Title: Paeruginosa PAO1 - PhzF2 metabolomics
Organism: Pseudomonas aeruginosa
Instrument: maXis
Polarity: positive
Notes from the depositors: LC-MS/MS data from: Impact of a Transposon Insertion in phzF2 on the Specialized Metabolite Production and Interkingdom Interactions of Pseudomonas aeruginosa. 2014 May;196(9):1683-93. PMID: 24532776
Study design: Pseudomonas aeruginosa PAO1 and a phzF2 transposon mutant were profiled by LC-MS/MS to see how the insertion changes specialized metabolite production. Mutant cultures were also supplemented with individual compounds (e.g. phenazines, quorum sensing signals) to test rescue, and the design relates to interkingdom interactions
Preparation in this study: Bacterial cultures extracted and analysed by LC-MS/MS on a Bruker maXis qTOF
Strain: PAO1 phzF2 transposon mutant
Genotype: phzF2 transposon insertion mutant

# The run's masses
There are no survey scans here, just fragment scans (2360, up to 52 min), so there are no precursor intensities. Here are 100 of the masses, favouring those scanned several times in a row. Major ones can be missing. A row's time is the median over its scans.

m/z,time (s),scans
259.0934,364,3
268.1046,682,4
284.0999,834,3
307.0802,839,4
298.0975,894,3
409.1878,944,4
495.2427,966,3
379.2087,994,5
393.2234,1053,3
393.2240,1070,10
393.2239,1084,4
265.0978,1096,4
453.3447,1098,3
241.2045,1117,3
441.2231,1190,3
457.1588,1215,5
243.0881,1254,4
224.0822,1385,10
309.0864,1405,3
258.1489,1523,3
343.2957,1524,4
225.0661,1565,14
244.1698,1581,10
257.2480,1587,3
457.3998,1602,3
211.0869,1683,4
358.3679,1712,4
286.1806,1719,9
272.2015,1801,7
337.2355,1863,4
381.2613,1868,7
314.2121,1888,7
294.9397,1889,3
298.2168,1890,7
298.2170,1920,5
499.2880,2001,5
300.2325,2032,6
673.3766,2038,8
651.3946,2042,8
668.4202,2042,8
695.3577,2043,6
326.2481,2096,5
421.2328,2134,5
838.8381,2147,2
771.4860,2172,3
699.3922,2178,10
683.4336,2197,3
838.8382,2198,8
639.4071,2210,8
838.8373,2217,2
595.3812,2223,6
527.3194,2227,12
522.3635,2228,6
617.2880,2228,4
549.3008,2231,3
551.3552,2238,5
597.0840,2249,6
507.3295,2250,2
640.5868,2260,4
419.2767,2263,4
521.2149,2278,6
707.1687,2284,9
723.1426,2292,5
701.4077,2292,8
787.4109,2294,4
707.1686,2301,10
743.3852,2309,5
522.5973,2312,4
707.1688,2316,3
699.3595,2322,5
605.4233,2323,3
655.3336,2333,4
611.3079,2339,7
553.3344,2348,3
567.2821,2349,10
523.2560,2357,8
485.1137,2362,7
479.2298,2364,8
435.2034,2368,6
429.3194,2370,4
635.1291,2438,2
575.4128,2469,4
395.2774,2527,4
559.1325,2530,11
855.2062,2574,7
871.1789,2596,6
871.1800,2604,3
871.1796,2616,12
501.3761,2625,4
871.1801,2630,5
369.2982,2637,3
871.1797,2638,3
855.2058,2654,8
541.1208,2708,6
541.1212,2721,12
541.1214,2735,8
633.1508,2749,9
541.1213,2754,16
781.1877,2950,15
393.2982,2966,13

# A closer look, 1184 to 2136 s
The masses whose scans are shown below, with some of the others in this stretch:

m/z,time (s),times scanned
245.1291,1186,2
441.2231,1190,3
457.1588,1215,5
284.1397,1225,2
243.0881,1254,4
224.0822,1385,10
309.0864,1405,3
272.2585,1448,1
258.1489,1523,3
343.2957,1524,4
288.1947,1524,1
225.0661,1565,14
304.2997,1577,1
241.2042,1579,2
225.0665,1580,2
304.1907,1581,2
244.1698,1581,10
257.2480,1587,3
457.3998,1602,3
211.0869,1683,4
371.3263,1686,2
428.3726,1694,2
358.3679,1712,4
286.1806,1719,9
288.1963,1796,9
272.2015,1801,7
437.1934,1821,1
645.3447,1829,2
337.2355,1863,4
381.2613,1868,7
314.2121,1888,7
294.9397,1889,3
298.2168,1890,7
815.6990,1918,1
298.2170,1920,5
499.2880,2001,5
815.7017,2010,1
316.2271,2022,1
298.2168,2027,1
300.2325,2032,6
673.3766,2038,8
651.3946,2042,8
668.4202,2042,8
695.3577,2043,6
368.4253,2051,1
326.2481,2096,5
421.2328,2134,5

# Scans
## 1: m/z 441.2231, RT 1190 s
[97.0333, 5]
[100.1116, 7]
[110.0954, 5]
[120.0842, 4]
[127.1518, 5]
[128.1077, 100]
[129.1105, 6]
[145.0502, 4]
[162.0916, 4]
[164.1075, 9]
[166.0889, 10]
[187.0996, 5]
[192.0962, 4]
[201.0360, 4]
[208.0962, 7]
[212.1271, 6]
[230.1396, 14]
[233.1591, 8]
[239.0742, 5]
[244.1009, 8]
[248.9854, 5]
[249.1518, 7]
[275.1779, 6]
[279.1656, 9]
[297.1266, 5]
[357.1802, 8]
By mass alone: 128.1077 C7H14NO+, 100.1116 C6H14N+.

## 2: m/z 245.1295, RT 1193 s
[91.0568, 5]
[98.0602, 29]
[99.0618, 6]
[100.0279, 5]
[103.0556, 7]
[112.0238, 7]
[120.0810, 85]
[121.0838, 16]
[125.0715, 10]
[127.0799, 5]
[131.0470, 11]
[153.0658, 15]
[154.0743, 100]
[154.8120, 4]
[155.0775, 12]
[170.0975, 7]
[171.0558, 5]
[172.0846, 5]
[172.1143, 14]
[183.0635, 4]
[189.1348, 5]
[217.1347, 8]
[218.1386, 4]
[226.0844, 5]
Ion formula C14H17N2O2+; adduct and structure open. Class: Carboxylic acids and derivatives.
Peaks: 98.0602 C5H8NO+; 120.0810 C8H10N+; 125.0715 C6H9N2O+; 153.0658 C7H9N2O2+; 154.0743 C7H10N2O2+•; 170.0975 C12H12N+; 171.0558 C10H7N2O+; 217.1347 C13H17N2O+

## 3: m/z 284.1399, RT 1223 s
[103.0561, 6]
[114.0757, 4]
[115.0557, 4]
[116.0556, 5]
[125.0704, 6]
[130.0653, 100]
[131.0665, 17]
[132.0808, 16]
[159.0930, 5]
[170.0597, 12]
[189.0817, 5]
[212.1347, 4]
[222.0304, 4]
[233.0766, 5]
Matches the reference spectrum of cyclo(L-Trp-L-Pro). Formula C16H17N3O2, ion [M+H]+, structure O=C1NC(Cc2c[nH]c3ccccc23)C(=O)N2CCCC12. (Carboxylic acids and derivatives).
Peaks: 125.0704 C6H9N2O+; 130.0653 C9H8N+ indolylmethyl (quinolinium); 132.0808 C9H10N+; 159.0930 C10H11N2+ tryptophan immonium; 170.0597 C11H8NO+

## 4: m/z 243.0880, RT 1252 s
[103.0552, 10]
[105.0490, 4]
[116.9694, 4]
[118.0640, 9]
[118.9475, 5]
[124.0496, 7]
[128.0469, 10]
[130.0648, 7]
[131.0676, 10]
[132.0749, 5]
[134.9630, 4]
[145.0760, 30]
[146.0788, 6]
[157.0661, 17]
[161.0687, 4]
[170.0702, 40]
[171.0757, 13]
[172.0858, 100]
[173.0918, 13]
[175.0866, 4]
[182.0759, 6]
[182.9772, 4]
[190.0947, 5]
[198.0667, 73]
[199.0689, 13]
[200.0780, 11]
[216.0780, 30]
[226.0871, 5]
lumichrome, C12H10N4O2, [M+H]+, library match (level 2). SMILES Cc1cc2nc3[nH]c(=O)[nH]c(=O)c3nc2cc1C. Class: Organoheterocyclic compounds / Pteridines and derivatives.
Peaks: 103.0552 C8H7+; 130.0648 C9H8N+; 145.0760 C9H9N2+; 175.0866 C10H11N2O+; 198.0667 C11H8N3O+; 216.0780 C11H10N3O2+

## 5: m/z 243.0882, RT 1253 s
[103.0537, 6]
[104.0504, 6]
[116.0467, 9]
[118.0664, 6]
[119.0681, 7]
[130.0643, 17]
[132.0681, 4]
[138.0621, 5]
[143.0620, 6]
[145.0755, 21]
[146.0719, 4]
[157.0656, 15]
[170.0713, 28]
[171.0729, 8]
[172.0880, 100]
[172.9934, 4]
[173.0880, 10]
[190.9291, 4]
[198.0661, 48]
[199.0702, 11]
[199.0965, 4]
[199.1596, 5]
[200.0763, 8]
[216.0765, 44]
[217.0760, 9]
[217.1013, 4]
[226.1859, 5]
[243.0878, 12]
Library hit: lumichrome; C12H10N4O2; [M+H]+; Cc1cc2nc3[nH]c(=O)[nH]c(=O)c3nc2cc1C.
Peaks: 103.0537 C8H7+; 118.0664 C8H8N+; 145.0755 C9H9N2+; 170.0713 C10H8N3+; 172.0880 C10H10N3+; 198.0661 C11H8N3O+; 216.0765 C11H10N3O2+; 243.0878 C12H11N4O2+ precursor

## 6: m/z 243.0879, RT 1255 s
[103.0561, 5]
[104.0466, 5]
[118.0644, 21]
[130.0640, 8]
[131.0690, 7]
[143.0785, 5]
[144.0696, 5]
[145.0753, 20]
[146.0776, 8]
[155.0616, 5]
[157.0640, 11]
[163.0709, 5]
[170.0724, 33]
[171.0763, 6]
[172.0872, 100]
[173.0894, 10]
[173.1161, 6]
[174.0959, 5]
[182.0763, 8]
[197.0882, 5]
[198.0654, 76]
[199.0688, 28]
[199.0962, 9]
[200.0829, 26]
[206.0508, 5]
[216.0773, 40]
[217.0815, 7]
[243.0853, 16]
lumichrome, C12H10N4O2, [M+H]+, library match (level 2). SMILES Cc1cc2nc3[nH]c(=O)[nH]c(=O)c3nc2cc1C. Class: Organoheterocyclic compounds > Pteridines and derivatives.
Peaks: 118.0644 C8H8N+; 145.0753 C9H9N2+; 157.0640 C9H7N3+•; 170.0724 C10H8N3+; 172.0872 C10H10N3+; 198.0654 C11H8N3O+; 200.0829 C11H10N3O+; 216.0773 C11H10N3O2+; 243.0853 C12H11N4O2+ precursor

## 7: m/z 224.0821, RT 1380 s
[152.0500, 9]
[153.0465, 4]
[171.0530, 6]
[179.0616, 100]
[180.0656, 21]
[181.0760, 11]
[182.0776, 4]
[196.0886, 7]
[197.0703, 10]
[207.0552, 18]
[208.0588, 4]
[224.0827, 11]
[M+H]+ of C13H9N3O: phenazine-1-carboxamide, NC(=O)c1cccc2nc3ccccc3nc12. Class: Diazanaphthalenes.
Chance of each structure for C13H9N3O [M+H]+: phenazine-1-carboxamide, NC(=O)c1cccc2nc3ccccc3nc12, p=92%; none of these, p=8%
Peaks: 152.0500 C11H6N+; 179.0616 C12H7N2+; 181.0760 C12H9N2+; 196.0886 C12H10N3+; 197.0703 C12H9N2O+; 207.0552 C13H7N2O+; 224.0827 C13H10N3O+ precursor

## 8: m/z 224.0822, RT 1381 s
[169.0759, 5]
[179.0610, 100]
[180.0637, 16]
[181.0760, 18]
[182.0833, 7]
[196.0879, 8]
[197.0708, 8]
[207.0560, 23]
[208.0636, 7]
Formula C13H9N3O, ion [M+H]+. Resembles phenazine-1-carboxamide (NC(=O)c1cccc2nc3ccccc3nc12) but not peak for peak; possibly an isomer.
Peaks: 179.0610 C12H7N2+; 197.0708 C12H9N2O+; 207.0560 C13H7N2O+

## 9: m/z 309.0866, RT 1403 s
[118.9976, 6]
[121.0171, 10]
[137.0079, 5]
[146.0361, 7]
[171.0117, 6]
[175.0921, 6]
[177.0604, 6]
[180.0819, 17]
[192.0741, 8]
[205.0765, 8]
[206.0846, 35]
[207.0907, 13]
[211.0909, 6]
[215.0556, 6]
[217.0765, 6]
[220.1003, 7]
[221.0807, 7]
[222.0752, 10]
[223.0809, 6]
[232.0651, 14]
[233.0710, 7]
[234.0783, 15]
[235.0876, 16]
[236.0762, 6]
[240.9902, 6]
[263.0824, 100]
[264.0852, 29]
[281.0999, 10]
[M+H]+ of C17H12N2O4, probably Flazin, O=C(O)c1cc2c([nH]c3ccccc32)c(-c2ccc(CO)o2)n1. Class: Harmala alkaloids.
Chance of each structure for C17H12N2O4 [M+H]+: Flazin, O=C(O)c1cc2c([nH]c3ccccc32)c(-c2ccc(CO)o2)n1, p=76%; none of these, p=24%
Peaks: 180.0819 C13H10N+; 205.0765 C14H9N2+; 206.0846 C14H10N2+•; 217.0765 C15H9N2+; 232.0651 C15H8N2O+•; 233.0710 C15H9N2O+; 234.0783 C15H10N2O+•; 235.0876 C15H11N2O+; 263.0824 C16H11N2O2+

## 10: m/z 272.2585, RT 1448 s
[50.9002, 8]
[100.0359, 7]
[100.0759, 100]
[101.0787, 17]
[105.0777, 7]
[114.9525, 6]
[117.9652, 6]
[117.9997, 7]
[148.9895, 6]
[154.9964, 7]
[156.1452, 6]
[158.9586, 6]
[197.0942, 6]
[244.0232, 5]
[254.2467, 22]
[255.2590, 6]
C16H34NO2+; most likely C16H33NO2 as [M+H]+. No structure assigned. A better scan would help confirm this.
Chance of each structure for C16H33NO2 [M+H]+: 4-dodecyl-4-oxidomorpholin-4-ium, CCCCCCCCCCCC[N+]1([O-])CCOCC1, p=17%; none of these, p=83%
Peaks: 100.0759 C5H10NO+; 254.2467 C16H32NO+

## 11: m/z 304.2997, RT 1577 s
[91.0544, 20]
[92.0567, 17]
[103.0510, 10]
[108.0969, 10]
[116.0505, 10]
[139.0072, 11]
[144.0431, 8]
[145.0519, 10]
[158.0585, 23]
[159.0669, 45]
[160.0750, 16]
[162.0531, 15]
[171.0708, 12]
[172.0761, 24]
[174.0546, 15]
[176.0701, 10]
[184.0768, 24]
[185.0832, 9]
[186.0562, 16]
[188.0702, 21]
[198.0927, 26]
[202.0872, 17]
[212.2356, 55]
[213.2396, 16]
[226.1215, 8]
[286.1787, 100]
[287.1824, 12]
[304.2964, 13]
Ion formula probably C21H38N+. Much of the strong signal is not assigned to this ion.

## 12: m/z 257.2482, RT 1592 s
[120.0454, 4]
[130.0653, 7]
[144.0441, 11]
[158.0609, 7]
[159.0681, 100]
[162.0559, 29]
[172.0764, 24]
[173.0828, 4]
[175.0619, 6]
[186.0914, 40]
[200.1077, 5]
Ion formula probably C16H33O2+. The call may need more than this one scan. Much of the strong signal is not assigned to this ion.

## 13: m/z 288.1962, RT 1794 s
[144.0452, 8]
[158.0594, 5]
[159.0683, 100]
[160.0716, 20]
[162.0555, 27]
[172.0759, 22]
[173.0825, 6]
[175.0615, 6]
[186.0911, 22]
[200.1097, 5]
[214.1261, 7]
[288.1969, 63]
Ion formula C18H26NO2+; adduct and structure open. Class: Quinolines and derivatives.
Peaks: 144.0452 C9H6NO+; 158.0594 C10H8NO+; 159.0683 C10H9NO+•; 162.0555 C9H8NO2+; 172.0759 C11H10NO+; 186.0911 C12H12NO+; 288.1969 C18H26NO2+ precursor

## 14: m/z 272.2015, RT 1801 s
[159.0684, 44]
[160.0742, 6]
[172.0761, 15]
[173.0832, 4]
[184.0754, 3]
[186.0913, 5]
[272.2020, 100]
[M+H]+ of C18H25NO; best candidate, uncertain: 2-Nonylquinolin-4(1h)-One, CCCCCCCCCc1cc(=O)c2ccccc2[nH]1. Class: Quinolines and derivatives.
Chance of each structure for C18H25NO [M+H]+: 2-Nonylquinolin-4(1h)-One, CCCCCCCCCc1cc(=O)c2ccccc2[nH]1, p=64%; 3-methyl-2-octyl-1H-quinolin-4-one, CCCCCCCCc1[nH]c2ccccc2c(=O)c1C, p=4%; none of these, p=32%
Peaks: 159.0684 C10H9NO+•; 172.0761 C11H10NO+; 186.0913 C12H12NO+; 272.2020 C18H26NO+ precursor

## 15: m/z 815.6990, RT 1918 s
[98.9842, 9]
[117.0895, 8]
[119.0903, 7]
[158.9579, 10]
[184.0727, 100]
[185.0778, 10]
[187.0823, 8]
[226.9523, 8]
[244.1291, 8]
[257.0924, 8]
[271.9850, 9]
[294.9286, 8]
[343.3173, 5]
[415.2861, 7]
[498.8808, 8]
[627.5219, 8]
[M+H]+ of SM 42:1;O2, C47H95N2O6P (rule-based lipid annotation).
Peaks: 98.9842 H4O4P+; 184.0727 C5H15NO4P+; 627.5219 C36H72N2O4P+

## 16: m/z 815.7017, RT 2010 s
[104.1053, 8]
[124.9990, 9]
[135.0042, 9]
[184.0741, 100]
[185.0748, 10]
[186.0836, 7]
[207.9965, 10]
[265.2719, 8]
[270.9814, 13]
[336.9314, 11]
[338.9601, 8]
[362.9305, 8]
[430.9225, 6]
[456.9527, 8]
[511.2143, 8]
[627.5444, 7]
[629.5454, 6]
sphingomyelin; SM 42:1;O2; C47H95N2O6P; [M+H]+.
Peaks: 124.9990 C4HN2O3+; 184.0741 C5H15NO4P+

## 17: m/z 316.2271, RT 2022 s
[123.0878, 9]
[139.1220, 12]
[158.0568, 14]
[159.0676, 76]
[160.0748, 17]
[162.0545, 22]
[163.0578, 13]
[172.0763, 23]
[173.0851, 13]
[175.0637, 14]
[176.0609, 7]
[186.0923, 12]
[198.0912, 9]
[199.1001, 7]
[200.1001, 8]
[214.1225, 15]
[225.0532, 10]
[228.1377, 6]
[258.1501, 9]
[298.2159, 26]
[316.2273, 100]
C20H30NO2+; most likely C20H29NO2 as [M+H]+. No structure assigned. Class: Quinolines and derivatives.
Chance of each structure for C20H29NO2 [M+H]+: CCCCCCCCCCCc1cc(O)c2ccccc2[n+]1[O-] (in silico), p=13%; none of these, p=87%
Peaks: 159.0676 C10H9NO+•; 162.0545 C9H8NO2+; 172.0763 C11H10NO+; 175.0637 C10H9NO2+•; 186.0923 C12H12NO+; 214.1225 C14H16NO+; 228.1377 C15H18NO+; 258.1501 C16H20NO2+; 298.2159 C20H28NO+; 316.2273 C20H30NO2+ precursor

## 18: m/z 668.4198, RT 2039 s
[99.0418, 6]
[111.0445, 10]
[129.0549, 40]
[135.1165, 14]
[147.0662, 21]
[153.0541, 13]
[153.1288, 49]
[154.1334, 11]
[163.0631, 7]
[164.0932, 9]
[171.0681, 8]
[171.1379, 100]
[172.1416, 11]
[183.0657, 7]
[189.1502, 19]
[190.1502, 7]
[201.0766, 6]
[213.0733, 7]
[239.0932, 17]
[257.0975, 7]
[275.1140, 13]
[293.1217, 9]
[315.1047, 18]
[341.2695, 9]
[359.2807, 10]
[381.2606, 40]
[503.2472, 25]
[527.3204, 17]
C32H62NO13+; most likely C32H58O13 as [M+NH4]+. No structure assigned.
Chance of each structure for C32H58O13 [M+NH4]+: Rha-Rha-C10-C10, CCCCCCCC(CC(=O)O)OC(=O)CC(CCCCCCC)OC1OC(C)C(O)C(O)C1OC1OC(C)C(O)C(O)C1O, p=47%; CCCCCCCC(CC(=O)O)OC(=O)CC(CCCCCCC)OC1OC(C)C(O)C(OC2OC(C)C(O)C(O)C2O)C1O, p=12%; none of these, p=41%
Peaks: 111.0445 C6H7O2+; 129.0549 C6H9O3+; 135.1165 C10H15+; 147.0662 C6H11O4+; 153.0541 C8H9O3+; 153.1288 C10H17O+; 171.1379 C10H19O2+; 183.0657 C9H11O4+; 189.1502 C10H21O3+; 201.0766 C9H13O5+; 239.0932 C12H15O5+; 257.0975 C19H13O+; 275.1140 C12H19O7+; 293.1217 C12H21O8+; 341.2695 C20H37O4+; 359.2807 C20H39O5+

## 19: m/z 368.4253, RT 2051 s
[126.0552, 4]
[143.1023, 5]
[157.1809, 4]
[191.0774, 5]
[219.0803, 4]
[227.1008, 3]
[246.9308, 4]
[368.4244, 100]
Ion formula probably C25H54N+.

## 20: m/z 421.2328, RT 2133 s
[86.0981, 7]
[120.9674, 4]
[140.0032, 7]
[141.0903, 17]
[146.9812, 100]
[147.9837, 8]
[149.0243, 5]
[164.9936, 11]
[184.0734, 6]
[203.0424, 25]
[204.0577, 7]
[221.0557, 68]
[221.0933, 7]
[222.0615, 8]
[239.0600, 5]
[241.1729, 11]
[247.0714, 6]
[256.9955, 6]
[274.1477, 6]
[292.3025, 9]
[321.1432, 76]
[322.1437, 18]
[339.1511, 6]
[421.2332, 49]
C18H39NaO7P+; most likely C18H39O7P as [M+Na]+. No structure assigned.
Chance of each structure for C18H39O7P [M+Na]+: Tri(butoxyethyl)phosphate, CCCCOCCOP(=O)(OCCOCCCC)OCCOCCCC, p=17%; none of these, p=83%
Peaks: 141.0903 C8H13O2+; 146.9812 C2H5NaO4P+; 164.9936 C2H7NaO5P+; 221.0557 C6H15NaO5P+; 247.0714 C8H17NaO5P+; 321.1432 C12H27NaO6P+; 421.2332 C18H39NaO7P+ precursor

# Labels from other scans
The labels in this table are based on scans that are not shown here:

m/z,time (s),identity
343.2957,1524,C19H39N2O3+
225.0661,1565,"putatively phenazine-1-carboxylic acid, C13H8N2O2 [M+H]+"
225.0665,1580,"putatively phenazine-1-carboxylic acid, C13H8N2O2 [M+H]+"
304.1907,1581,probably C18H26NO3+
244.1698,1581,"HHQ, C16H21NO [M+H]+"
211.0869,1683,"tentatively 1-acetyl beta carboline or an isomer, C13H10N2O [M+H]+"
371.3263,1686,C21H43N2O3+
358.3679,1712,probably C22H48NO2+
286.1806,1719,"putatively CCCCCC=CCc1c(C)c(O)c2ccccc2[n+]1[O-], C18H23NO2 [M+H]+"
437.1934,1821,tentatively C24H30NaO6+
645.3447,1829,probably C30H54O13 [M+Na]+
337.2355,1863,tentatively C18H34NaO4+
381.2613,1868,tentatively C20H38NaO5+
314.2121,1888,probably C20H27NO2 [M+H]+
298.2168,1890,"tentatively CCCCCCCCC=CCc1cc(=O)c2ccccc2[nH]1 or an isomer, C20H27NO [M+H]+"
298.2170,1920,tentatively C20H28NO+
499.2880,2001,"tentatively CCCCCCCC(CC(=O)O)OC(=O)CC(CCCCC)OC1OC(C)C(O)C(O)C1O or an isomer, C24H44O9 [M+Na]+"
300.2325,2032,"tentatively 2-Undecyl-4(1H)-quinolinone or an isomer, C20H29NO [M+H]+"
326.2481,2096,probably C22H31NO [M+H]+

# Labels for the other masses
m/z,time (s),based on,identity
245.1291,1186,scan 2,C14H17N2O2+
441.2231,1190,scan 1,unlabelled
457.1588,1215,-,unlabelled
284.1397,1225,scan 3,"putatively cyclo(L-Trp-L-Pro), C16H17N3O2 [M+H]+"
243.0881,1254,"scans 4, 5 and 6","putatively lumichrome, C12H10N4O2 [M+H]+"
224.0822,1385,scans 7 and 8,"phenazine-1-carboxamide, C13H9N3O [M+H]+"
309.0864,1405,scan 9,"likely Flazin, C17H12N2O4 [M+H]+"
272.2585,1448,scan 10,probably C16H33NO2 [M+H]+
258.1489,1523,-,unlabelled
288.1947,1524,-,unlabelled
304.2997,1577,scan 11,tentatively C21H38N+ (the spectrum may be mixed)
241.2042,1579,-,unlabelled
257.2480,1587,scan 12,tentatively C16H33O2+ (the spectrum may be mixed)
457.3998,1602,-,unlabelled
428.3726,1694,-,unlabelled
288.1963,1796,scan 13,C18H26NO2+
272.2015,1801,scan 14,"tentatively 2-Nonylquinolin-4(1h)-One, C18H25NO [M+H]+"
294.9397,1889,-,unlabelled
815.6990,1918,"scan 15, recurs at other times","SM 42:1;O2, C47H95N2O6P [M+H]+ (perhaps background, or a peak's tail)"
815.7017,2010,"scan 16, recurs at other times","SM 42:1;O2, C47H95N2O6P [M+H]+ (perhaps background, or a peak's tail)"
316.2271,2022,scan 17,probably C20H29NO2 [M+H]+
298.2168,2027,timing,probably [M+H-H2O]+ of the molecule that gives 316.2271 (C20H29NO2)
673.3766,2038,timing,probably [M+Na]+ of the molecule that gives 668.4202 (C32H58O13)
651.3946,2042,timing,probably [M+H]+ of the molecule that gives 668.4202 (C32H58O13)
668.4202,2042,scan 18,probably C32H58O13 [M+NH4]+
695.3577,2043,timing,probably [M+2Na-H]+ of the molecule that gives 668.4202 (C32H58O13)
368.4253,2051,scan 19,tentatively C25H54N+
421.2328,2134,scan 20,probably C18H39O7P [M+Na]+

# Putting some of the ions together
- At 2022 s, 2 masses probably come from one molecule, C20H29NO2: 316.2271 [M+H]+ and 298.2168 [M+H-H2O]+.
- At 2042 s, 4 masses probably come from one molecule, C32H58O13: 668.4202 [M+NH4]+, 651.3946 [M+H]+, 673.3766 [M+Na]+ and 695.3577 [M+2Na-H]+.